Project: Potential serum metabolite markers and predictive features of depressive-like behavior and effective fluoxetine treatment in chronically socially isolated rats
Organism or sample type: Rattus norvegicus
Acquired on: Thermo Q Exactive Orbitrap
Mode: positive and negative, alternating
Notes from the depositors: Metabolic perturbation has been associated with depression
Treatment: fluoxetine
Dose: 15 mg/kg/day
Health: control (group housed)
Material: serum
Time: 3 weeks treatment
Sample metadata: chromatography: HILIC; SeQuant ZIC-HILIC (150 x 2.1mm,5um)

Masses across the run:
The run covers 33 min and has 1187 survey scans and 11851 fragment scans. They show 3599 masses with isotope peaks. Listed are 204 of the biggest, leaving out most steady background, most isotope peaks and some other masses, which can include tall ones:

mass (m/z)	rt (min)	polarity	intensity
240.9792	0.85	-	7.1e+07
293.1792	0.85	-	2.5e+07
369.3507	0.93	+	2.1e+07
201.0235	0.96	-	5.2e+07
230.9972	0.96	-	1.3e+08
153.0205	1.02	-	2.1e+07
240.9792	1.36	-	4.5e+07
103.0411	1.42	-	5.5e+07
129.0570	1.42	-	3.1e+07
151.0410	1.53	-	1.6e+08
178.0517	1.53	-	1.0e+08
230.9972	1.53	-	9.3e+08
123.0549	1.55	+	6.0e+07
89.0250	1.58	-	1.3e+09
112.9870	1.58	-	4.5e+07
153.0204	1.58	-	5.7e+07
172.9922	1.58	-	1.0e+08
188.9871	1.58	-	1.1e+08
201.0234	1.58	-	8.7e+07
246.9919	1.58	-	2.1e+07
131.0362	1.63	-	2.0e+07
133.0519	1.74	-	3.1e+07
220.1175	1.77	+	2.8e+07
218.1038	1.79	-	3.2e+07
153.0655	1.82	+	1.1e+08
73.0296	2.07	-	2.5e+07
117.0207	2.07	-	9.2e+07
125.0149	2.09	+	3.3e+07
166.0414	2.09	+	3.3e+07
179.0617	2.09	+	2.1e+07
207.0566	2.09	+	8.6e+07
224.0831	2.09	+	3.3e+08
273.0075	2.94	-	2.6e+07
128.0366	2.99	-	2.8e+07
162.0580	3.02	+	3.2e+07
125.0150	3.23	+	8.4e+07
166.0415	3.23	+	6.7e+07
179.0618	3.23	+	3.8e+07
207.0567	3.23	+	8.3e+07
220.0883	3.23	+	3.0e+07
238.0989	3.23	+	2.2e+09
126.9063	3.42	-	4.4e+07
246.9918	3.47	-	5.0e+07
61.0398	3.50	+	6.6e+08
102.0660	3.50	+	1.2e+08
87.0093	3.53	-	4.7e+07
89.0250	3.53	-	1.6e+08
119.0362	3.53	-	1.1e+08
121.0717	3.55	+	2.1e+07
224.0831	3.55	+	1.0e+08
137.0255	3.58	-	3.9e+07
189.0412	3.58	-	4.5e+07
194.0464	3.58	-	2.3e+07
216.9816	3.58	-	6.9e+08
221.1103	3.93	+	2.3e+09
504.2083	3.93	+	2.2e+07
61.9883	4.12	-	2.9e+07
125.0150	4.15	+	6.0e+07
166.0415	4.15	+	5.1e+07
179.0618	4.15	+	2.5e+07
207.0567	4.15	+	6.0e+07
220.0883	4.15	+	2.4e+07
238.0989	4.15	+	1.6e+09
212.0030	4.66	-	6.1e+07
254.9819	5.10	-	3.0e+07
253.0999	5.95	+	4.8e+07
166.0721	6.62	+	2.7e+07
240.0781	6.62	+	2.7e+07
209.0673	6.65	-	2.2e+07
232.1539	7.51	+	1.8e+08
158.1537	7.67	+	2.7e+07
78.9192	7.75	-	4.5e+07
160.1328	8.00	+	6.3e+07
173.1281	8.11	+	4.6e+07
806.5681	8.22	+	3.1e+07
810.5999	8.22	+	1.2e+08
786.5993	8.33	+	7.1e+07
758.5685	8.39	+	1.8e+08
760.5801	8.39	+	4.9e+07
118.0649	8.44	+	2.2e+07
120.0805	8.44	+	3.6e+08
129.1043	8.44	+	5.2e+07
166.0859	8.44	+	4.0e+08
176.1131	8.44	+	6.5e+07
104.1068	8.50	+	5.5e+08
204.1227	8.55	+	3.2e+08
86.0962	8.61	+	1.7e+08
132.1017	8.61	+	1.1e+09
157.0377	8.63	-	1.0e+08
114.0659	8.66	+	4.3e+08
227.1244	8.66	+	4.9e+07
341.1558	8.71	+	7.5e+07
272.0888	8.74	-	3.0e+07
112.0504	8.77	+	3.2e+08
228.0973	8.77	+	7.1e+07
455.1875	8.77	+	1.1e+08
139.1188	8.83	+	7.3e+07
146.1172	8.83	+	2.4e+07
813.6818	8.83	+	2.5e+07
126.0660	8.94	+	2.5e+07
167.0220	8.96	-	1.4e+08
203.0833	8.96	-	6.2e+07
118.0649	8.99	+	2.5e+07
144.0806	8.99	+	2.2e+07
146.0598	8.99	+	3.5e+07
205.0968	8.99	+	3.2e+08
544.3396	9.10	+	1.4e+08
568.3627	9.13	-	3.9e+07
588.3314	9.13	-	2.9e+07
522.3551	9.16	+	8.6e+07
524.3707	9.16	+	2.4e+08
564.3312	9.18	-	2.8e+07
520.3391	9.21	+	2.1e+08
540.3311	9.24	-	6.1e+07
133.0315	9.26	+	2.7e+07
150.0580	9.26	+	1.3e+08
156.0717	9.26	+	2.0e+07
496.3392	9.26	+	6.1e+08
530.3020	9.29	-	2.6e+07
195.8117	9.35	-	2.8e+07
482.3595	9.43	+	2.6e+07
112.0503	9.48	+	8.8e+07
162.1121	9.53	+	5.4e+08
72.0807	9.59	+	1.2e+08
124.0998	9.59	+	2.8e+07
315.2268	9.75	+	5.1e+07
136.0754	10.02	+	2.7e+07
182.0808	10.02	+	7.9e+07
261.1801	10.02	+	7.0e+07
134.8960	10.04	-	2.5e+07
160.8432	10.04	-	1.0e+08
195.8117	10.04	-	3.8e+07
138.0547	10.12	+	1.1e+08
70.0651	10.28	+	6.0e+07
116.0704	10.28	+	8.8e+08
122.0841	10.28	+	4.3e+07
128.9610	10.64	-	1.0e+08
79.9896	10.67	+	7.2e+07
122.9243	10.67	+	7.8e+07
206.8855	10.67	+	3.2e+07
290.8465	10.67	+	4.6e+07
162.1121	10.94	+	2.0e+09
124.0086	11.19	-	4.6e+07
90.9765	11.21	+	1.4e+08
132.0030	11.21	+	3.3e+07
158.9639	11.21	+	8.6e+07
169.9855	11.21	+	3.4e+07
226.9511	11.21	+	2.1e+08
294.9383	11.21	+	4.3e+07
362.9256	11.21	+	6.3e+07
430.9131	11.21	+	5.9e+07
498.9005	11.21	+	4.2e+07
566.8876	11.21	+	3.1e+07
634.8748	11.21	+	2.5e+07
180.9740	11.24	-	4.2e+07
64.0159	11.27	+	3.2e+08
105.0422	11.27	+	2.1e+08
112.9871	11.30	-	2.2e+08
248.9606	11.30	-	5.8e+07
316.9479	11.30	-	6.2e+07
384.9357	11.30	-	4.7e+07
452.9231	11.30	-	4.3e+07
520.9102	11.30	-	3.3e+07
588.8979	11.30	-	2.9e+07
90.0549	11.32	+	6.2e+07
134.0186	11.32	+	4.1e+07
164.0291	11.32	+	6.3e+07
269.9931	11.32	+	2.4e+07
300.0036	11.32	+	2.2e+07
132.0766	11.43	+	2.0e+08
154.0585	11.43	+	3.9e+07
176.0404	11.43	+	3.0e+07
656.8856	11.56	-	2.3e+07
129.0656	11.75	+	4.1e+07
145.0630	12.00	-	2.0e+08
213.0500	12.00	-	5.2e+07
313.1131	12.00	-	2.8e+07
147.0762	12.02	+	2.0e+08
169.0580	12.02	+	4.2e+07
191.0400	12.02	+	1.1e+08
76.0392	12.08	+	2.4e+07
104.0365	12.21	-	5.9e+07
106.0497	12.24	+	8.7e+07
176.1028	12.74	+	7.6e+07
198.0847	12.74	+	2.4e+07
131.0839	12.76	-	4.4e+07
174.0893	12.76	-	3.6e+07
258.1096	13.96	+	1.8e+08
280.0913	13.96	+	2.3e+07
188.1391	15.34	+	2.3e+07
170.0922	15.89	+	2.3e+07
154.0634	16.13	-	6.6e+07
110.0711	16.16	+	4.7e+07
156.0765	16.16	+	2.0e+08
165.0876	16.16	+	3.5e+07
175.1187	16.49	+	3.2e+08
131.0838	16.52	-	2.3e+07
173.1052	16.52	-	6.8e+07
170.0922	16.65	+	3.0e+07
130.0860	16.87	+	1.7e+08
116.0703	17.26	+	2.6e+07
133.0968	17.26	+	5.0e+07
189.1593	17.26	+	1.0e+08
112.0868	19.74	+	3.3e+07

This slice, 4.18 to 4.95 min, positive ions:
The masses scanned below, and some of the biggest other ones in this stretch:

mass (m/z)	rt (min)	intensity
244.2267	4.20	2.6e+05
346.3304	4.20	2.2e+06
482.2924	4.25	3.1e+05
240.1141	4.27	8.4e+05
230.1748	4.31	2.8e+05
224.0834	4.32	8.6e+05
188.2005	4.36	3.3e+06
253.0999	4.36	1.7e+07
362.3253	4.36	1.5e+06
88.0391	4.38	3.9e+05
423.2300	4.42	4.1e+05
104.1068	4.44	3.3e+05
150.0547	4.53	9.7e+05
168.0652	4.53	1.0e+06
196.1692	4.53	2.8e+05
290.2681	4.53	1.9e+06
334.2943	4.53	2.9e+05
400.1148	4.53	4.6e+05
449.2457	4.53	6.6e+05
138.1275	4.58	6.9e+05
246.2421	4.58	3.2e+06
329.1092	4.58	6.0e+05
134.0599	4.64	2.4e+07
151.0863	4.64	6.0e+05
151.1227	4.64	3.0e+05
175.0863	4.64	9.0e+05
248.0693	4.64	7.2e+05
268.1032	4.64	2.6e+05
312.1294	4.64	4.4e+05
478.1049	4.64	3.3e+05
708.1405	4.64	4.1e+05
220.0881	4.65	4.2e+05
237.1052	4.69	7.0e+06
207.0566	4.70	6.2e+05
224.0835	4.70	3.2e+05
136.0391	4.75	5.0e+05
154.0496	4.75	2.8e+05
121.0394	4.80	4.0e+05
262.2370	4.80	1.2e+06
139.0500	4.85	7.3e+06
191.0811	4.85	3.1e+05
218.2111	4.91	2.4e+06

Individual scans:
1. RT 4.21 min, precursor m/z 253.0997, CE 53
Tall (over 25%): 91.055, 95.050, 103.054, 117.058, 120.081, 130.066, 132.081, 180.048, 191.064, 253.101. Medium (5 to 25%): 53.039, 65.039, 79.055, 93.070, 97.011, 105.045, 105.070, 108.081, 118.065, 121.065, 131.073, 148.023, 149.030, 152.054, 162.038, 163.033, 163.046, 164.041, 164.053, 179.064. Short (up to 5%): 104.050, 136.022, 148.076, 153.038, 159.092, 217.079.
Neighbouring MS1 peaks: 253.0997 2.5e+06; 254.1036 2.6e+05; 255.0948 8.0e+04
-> Likely formula C12H16N2O2S ([M+H]+, ion C12H17N2O2S+).
Peaks: 53.039 C4H5+ | 65.039 C5H5+ | 79.055 C6H7+ | 91.055 C7H7+ | 93.070 C7H9+ | 95.050 C6H7O+ | 97.011 C5H5S+ | 103.054 C8H7+ | 104.050 C7H6N+ | 105.045 C6H5N2+ | 105.070 C8H9+ | 108.081 C7H10N+ | 117.058 C8H7N+• | 118.065 C8H8N+ | 120.081 C8H10N+ | 121.065 C8H9O+ | 130.066 C9H8N+ | 131.073 C9H9N+• | 132.081 C9H10N+ | 136.022 C7H6NS+ | 148.023 C8H6NS+ | 148.076 C9H10NO+ | 152.054 C8H10NS+ | 153.038 C8H9OS+ | 159.092 C10H11N2+ | 162.038 C9H8NS+ | 163.033 C8H7N2S+ | 163.046 C9H9NS+• | 164.053 C9H10NS+ | 179.064 C9H11N2S+ | 180.048 C9H10NOS+ | 191.064 C10H11N2S+ | 217.079 C12H13N2S+ | 253.101 C12H17N2O2S+ precursor

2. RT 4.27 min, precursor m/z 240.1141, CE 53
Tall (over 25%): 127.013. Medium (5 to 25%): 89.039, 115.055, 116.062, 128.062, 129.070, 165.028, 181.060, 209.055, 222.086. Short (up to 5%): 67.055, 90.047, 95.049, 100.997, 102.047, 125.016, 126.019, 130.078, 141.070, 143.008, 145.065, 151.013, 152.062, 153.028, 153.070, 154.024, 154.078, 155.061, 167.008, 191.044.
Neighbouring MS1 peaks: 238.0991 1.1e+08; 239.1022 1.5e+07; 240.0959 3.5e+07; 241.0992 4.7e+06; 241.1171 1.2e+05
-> No confident formula. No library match. The spectrum may be mixed.

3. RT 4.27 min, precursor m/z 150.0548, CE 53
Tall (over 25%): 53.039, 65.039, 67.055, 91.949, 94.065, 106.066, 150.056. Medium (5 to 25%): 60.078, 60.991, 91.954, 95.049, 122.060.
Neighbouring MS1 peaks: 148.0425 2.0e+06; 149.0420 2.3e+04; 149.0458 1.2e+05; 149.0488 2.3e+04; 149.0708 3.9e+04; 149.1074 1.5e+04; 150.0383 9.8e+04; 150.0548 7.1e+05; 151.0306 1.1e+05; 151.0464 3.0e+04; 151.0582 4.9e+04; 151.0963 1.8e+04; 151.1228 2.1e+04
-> Ion formula C8H8NO2+; adduct and structure open. Likely class: Pyridines and derivatives.
Peaks: 53.039 C4H5+ | 65.039 C5H5+ | 67.055 C5H7+ | 94.065 C6H8N+ | 95.049 C6H7O+ | 106.066 C7H8N+ | 122.060 C7H8NO+ | 150.056 C8H8NO2+ precursor

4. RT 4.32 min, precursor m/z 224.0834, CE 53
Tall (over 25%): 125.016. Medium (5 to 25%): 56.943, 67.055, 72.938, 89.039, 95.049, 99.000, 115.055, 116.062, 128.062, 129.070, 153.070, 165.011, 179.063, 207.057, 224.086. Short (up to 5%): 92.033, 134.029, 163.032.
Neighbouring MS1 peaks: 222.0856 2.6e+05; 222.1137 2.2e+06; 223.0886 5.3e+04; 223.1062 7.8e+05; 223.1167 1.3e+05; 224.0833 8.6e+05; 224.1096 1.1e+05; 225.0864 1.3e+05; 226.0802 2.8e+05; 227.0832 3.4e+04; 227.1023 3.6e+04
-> Ion formula C12H15ClNO+; adduct and structure open. Likely class: Benzene and substituted derivatives.
Peaks: 67.055 C5H7+ | 89.039 C7H5+ | 95.049 C6H7O+ | 99.000 C5H4Cl+ | 115.055 C9H7+ | 125.016 C7H6Cl+ | 128.062 C10H8+• | 129.070 C10H9+ | 163.032 C10H8Cl+ | 165.011 C9H6ClO+ | 179.063 C11H12Cl+ | 207.057 C12H12ClO+ | 224.086 C12H15ClNO+ precursor

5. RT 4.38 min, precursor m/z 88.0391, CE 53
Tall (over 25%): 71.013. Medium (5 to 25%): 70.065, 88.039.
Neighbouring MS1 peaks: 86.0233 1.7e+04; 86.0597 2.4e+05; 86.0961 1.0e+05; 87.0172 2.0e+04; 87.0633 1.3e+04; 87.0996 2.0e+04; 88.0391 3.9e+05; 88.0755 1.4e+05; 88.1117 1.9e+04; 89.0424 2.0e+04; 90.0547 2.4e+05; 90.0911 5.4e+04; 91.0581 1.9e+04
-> Ion formula C3H6NO2+; adduct and structure open.
Peaks: 71.013 C3H3O2+ | 88.039 C3H6NO2+ precursor

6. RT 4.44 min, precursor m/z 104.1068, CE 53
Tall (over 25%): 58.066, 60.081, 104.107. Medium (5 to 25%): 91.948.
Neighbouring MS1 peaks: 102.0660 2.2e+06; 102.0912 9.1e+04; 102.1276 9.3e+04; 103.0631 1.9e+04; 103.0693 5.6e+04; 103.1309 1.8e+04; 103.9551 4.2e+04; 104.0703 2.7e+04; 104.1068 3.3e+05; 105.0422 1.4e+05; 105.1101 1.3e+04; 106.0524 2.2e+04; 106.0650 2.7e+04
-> Ion formula C5H14NO+; adduct and structure open. Likely class: Organonitrogen compounds.
Peaks: 58.066 C3H8N+ | 60.081 C3H10N+ | 104.107 C5H14NO+ precursor

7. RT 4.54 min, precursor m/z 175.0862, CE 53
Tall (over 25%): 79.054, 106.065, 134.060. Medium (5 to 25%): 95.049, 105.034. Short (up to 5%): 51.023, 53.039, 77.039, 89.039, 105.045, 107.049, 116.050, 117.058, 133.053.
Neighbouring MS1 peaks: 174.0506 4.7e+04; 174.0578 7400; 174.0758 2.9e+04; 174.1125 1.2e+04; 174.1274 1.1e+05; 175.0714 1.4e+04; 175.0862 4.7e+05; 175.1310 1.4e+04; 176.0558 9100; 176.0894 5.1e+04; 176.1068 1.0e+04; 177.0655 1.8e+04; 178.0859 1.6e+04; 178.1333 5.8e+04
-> Ion formula C10H11N2O+; adduct and structure open.
Peaks: 79.054 C6H7+ | 95.049 C6H7O+ | 105.034 C7H5O+ | 106.065 C7H8N+ | 134.060 C8H8NO+

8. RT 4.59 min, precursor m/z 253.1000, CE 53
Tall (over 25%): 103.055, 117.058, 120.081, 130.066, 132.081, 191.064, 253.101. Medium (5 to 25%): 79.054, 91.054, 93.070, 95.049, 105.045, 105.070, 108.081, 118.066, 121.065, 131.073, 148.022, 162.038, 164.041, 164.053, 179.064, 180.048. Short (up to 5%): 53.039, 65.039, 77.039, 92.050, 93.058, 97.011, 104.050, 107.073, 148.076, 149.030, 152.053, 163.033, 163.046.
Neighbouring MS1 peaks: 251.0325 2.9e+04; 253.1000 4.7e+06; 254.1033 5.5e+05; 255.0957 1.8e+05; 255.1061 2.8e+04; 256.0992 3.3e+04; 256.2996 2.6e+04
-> Likely formula C12H16N2O2S ([M+H]+, ion C12H17N2O2S+).
Peaks: 53.039 C4H5+ | 65.039 C5H5+ | 77.039 C6H5+ | 79.054 C6H7+ | 91.054 C7H7+ | 92.050 C6H6N+ | 93.070 C7H9+ | 95.049 C6H7O+ | 97.011 C5H5S+ | 103.055 C8H7+ | 104.050 C7H6N+ | 105.045 C6H5N2+ | 105.070 C8H9+ | 108.081 C7H10N+ | 117.058 C8H7N+• | 118.066 C8H8N+ | 120.081 C8H10N+ | 121.065 C8H9O+ | 130.066 C9H8N+ | 131.073 C9H9N+• | 132.081 C9H10N+ | 148.022 C8H6NS+ | 148.076 C9H10NO+ | 152.053 C8H10NS+ | 162.038 C9H8NS+ | 163.033 C8H7N2S+ | 164.041 C8H8N2S+• | 164.053 C9H10NS+ | 179.064 C9H11N2S+ | 180.048 C9H10NOS+ | 191.064 C10H11N2S+ | 253.101 C12H17N2O2S+ precursor

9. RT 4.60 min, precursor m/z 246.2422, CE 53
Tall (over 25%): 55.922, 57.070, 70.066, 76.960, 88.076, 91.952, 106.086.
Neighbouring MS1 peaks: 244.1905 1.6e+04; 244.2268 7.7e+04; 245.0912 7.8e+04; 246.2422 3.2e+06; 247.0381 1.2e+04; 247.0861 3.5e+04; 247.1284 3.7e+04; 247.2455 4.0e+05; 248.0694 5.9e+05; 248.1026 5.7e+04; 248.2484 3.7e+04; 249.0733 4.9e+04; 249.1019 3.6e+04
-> Ion formula C14H32NO2+; adduct and structure open.
Peaks: 57.070 C4H9+ | 70.066 C4H8N+ | 88.076 C4H10NO+ | 106.086 C4H12NO2+

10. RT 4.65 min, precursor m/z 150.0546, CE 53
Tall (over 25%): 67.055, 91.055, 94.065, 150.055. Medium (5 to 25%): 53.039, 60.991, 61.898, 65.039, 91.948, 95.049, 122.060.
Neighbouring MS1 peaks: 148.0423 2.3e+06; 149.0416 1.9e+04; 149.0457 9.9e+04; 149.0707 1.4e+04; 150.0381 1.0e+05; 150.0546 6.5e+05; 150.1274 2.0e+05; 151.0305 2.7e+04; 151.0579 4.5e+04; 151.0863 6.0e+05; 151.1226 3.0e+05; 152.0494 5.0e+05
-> Ion formula C8H8NO2+; adduct and structure open.
Peaks: 53.039 C4H5+ | 65.039 C5H5+ | 67.055 C5H7+ | 91.055 C7H7+ | 94.065 C6H8N+ | 95.049 C6H7O+ | 122.060 C7H8NO+ | 150.055 C8H8NO2+ precursor

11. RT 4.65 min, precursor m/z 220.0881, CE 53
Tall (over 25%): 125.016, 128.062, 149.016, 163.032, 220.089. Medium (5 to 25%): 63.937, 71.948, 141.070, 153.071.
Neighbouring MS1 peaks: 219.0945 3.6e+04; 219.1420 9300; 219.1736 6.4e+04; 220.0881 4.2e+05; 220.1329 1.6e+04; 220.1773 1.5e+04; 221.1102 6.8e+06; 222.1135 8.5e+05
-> Ion formula C13H15ClN+; adduct and structure open. Likely class: Benzene and substituted derivatives.
Peaks: 125.016 C7H6Cl+ | 128.062 C10H8+• | 141.070 C11H9+ | 149.016 C9H6Cl+ | 163.032 C10H8Cl+ | 220.089 C13H15ClN+ precursor

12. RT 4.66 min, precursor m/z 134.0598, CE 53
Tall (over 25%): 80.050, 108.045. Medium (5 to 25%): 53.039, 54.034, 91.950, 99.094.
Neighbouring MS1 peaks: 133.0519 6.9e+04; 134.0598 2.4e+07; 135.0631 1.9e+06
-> Ion formula C8H8NO+; adduct and structure open.
Peaks: 53.039 C4H5+ | 54.034 C3H4N+ | 80.050 C5H6N+ | 108.045 C6H6NO+

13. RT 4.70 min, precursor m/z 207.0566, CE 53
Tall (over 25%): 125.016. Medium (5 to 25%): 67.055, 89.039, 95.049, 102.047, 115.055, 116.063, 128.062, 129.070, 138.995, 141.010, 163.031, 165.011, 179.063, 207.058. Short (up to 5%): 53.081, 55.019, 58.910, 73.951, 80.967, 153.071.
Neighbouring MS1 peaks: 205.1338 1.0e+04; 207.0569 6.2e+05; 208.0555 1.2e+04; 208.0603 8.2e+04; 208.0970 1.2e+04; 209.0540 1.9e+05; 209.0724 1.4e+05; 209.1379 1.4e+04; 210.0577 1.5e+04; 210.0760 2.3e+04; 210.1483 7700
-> Ion formula C12H12ClO+; adduct and structure open.
Peaks: 55.019 C3H3O+ | 67.055 C5H7+ | 89.039 C7H5+ | 95.049 C6H7O+ | 115.055 C9H7+ | 125.016 C7H6Cl+ | 129.070 C10H9+ | 138.995 C7H4ClO+ | 141.010 C7H6ClO+ | 153.071 C12H9+ | 163.031 C10H8Cl+ | 165.011 C9H6ClO+ | 179.063 C11H12Cl+ | 207.058 C12H12ClO+ precursor

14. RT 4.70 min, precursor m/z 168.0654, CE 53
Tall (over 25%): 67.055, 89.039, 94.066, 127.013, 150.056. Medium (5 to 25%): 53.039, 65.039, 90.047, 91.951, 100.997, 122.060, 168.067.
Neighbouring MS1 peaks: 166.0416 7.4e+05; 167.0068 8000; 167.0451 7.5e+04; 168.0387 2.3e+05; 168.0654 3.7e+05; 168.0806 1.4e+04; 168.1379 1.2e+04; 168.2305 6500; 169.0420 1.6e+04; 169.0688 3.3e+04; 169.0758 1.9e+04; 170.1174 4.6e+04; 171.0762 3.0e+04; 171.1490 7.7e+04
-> [M+H]+ of C8H9NO3, probably Pyridoxal, Cc1ncc(CO)c(C=O)c1O. Likely class: Pyridines and derivatives.
Ranked candidates for C8H9NO3 [M+H]+: Pyridoxal, Cc1ncc(CO)c(C=O)c1O, p=75% | other, p=25%
Peaks: 53.039 C4H5+ | 65.039 C5H5+ | 67.055 C5H7+ | 89.039 C7H5+ | 90.047 C7H6+• | 94.066 C6H8N+ | 122.060 C7H8NO+ | 150.056 C8H8NO2+ | 168.067 C8H10NO3+ precursor

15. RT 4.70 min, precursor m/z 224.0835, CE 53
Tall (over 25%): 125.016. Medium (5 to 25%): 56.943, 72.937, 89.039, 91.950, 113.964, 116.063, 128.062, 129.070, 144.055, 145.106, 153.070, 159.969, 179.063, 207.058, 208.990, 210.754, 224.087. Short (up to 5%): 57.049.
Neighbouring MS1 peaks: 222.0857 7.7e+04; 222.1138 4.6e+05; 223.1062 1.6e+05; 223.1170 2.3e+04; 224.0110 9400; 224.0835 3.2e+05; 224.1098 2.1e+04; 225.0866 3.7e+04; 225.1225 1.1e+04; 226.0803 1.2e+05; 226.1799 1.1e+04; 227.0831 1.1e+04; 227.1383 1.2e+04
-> Ion formula C12H15ClNO+; adduct and structure open. Likely class: Benzene and substituted derivatives.
Peaks: 89.039 C7H5+ | 125.016 C7H6Cl+ | 129.070 C10H9+ | 179.063 C11H12Cl+ | 207.058 C12H12ClO+ | 224.087 C12H15ClNO+ precursor

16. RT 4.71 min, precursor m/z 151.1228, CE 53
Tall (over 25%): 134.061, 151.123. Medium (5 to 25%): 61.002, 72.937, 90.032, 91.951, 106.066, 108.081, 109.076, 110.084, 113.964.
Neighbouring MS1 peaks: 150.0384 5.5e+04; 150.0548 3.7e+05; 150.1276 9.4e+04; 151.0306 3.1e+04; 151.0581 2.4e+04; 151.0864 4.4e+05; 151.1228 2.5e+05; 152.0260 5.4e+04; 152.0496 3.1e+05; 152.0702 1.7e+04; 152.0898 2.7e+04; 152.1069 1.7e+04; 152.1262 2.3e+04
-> Ion formula C9H15N2+; adduct and structure open. This scan alone may not settle the call. The spectrum may be mixed.

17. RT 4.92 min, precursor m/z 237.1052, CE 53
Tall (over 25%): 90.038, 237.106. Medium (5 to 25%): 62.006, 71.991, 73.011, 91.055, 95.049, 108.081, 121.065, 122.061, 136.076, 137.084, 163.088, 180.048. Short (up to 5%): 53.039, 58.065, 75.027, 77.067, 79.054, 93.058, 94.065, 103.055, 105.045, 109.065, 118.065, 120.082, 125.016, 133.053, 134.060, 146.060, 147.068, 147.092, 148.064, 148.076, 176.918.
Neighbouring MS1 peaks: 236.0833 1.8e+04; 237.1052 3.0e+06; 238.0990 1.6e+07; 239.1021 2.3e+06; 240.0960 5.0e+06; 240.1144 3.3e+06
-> [M+H]+ of C12H16N2OS; a weak lead is 4-(5,6-dihydro-4H-1,3-thiazin-2-ylamino)-3,5-dimethylphenol, Cc1cc(O)cc(C)c1NC1=NCCCS1 or something close to it.
Ranked candidates for C12H16N2OS [M+H]+: 4-(5,6-dihydro-4H-1,3-thiazin-2-ylamino)-3,5-dimethylphenol, Cc1cc(O)cc(C)c1NC1=NCCCS1, p=41% | 3-(5,6-dihydro-4H-1,3-thiazin-2-ylamino)-2,4-dimethylphenol, Cc1ccc(O)c(C)c1NC1=NCCCS1, p=14% | other, p=45%
Peaks: 53.039 C4H5+ | 58.065 C3H8N+ | 62.006 CH4NS+ | 71.991 C2H2NS+ | 73.011 C3H5S+ | 75.027 C3H7S+ | 90.038 C3H8NS+ | 91.055 C7H7+ | 94.065 C6H8N+ | 95.049 C6H7O+ | 103.055 C8H7+ | 105.045 C6H5N2+ | 108.081 C7H10N+ | 109.065 C7H9O+ | 118.065 C8H8N+ | 120.082 C8H10N+ | 121.065 C8H9O+ | 122.061 C7H8NO+ | 134.060 C8H8NO+ | 136.076 C8H10NO+ | 137.084 C8H11NO+• | 146.060 C9H8NO+ | 147.068 C9H9NO+• | 147.092 C9H11N2+ | 148.076 C9H10NO+ | 163.088 C9H11N2O+ | 180.048 C9H10NOS+ | 237.106 C12H17N2OS+ precursor

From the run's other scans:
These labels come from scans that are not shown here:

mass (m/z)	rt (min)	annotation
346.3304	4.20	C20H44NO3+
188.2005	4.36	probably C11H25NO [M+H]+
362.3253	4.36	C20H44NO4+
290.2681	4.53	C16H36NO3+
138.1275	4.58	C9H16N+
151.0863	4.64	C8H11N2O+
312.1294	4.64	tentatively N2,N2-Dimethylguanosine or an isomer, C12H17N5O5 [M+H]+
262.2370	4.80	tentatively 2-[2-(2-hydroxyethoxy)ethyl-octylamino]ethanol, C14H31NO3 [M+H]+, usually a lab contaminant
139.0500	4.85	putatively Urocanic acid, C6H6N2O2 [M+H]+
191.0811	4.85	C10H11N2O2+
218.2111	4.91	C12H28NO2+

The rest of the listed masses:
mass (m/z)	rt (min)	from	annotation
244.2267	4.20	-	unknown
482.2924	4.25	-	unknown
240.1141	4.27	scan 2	unknown
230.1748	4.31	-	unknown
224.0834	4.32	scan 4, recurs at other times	C12H15ClNO+ (perhaps background, or a peak's tail)
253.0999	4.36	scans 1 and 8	probably C12H16N2O2S [M+H]+
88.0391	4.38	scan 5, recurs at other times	C3H6NO2+ (perhaps background, or a peak's tail)
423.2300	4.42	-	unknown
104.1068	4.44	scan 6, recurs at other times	C5H14NO+ (perhaps background, or a peak's tail)
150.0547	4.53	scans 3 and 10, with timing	probably [M+H-H2O]+ of the molecule that gives 168.0652 (likely Pyridoxal)
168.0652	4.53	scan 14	likely Pyridoxal, C8H9NO3 [M+H]+
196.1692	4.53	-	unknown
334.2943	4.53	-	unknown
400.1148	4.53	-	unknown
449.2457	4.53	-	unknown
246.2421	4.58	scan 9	C14H32NO2+
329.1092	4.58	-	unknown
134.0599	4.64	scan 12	C8H8NO+
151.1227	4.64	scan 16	probably C9H15N2+ (the spectrum may be mixed)
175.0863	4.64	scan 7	C10H11N2O+
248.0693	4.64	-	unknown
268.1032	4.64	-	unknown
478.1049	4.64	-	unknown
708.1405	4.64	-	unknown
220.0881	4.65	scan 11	C13H15ClN+
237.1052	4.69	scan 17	tentatively 4-(5,6-dihydro-4H-1,3-thiazin-2-ylamino)-3,5-dimethylphenol or an isomer, C12H16N2OS [M+H]+
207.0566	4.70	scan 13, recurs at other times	C12H12ClO+ (perhaps background, or a peak's tail)
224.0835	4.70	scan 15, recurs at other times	C12H15ClNO+ (perhaps background, or a peak's tail)
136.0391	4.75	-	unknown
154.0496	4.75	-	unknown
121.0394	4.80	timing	probably [M+H-H2O]+ of the molecule that gives 139.0500 (putatively Urocanic acid)

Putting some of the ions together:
- At 4.53 min, 2 masses probably come from one molecule, likely Pyridoxal (C8H9NO3): 168.0652 [M+H]+ and 150.0547 [M+H-H2O]+.
- At 4.85 min, 2 masses probably come from one molecule, putatively Urocanic acid (C6H6N2O2): 139.0500 [M+H]+ and 121.0394 [M+H-H2O]+.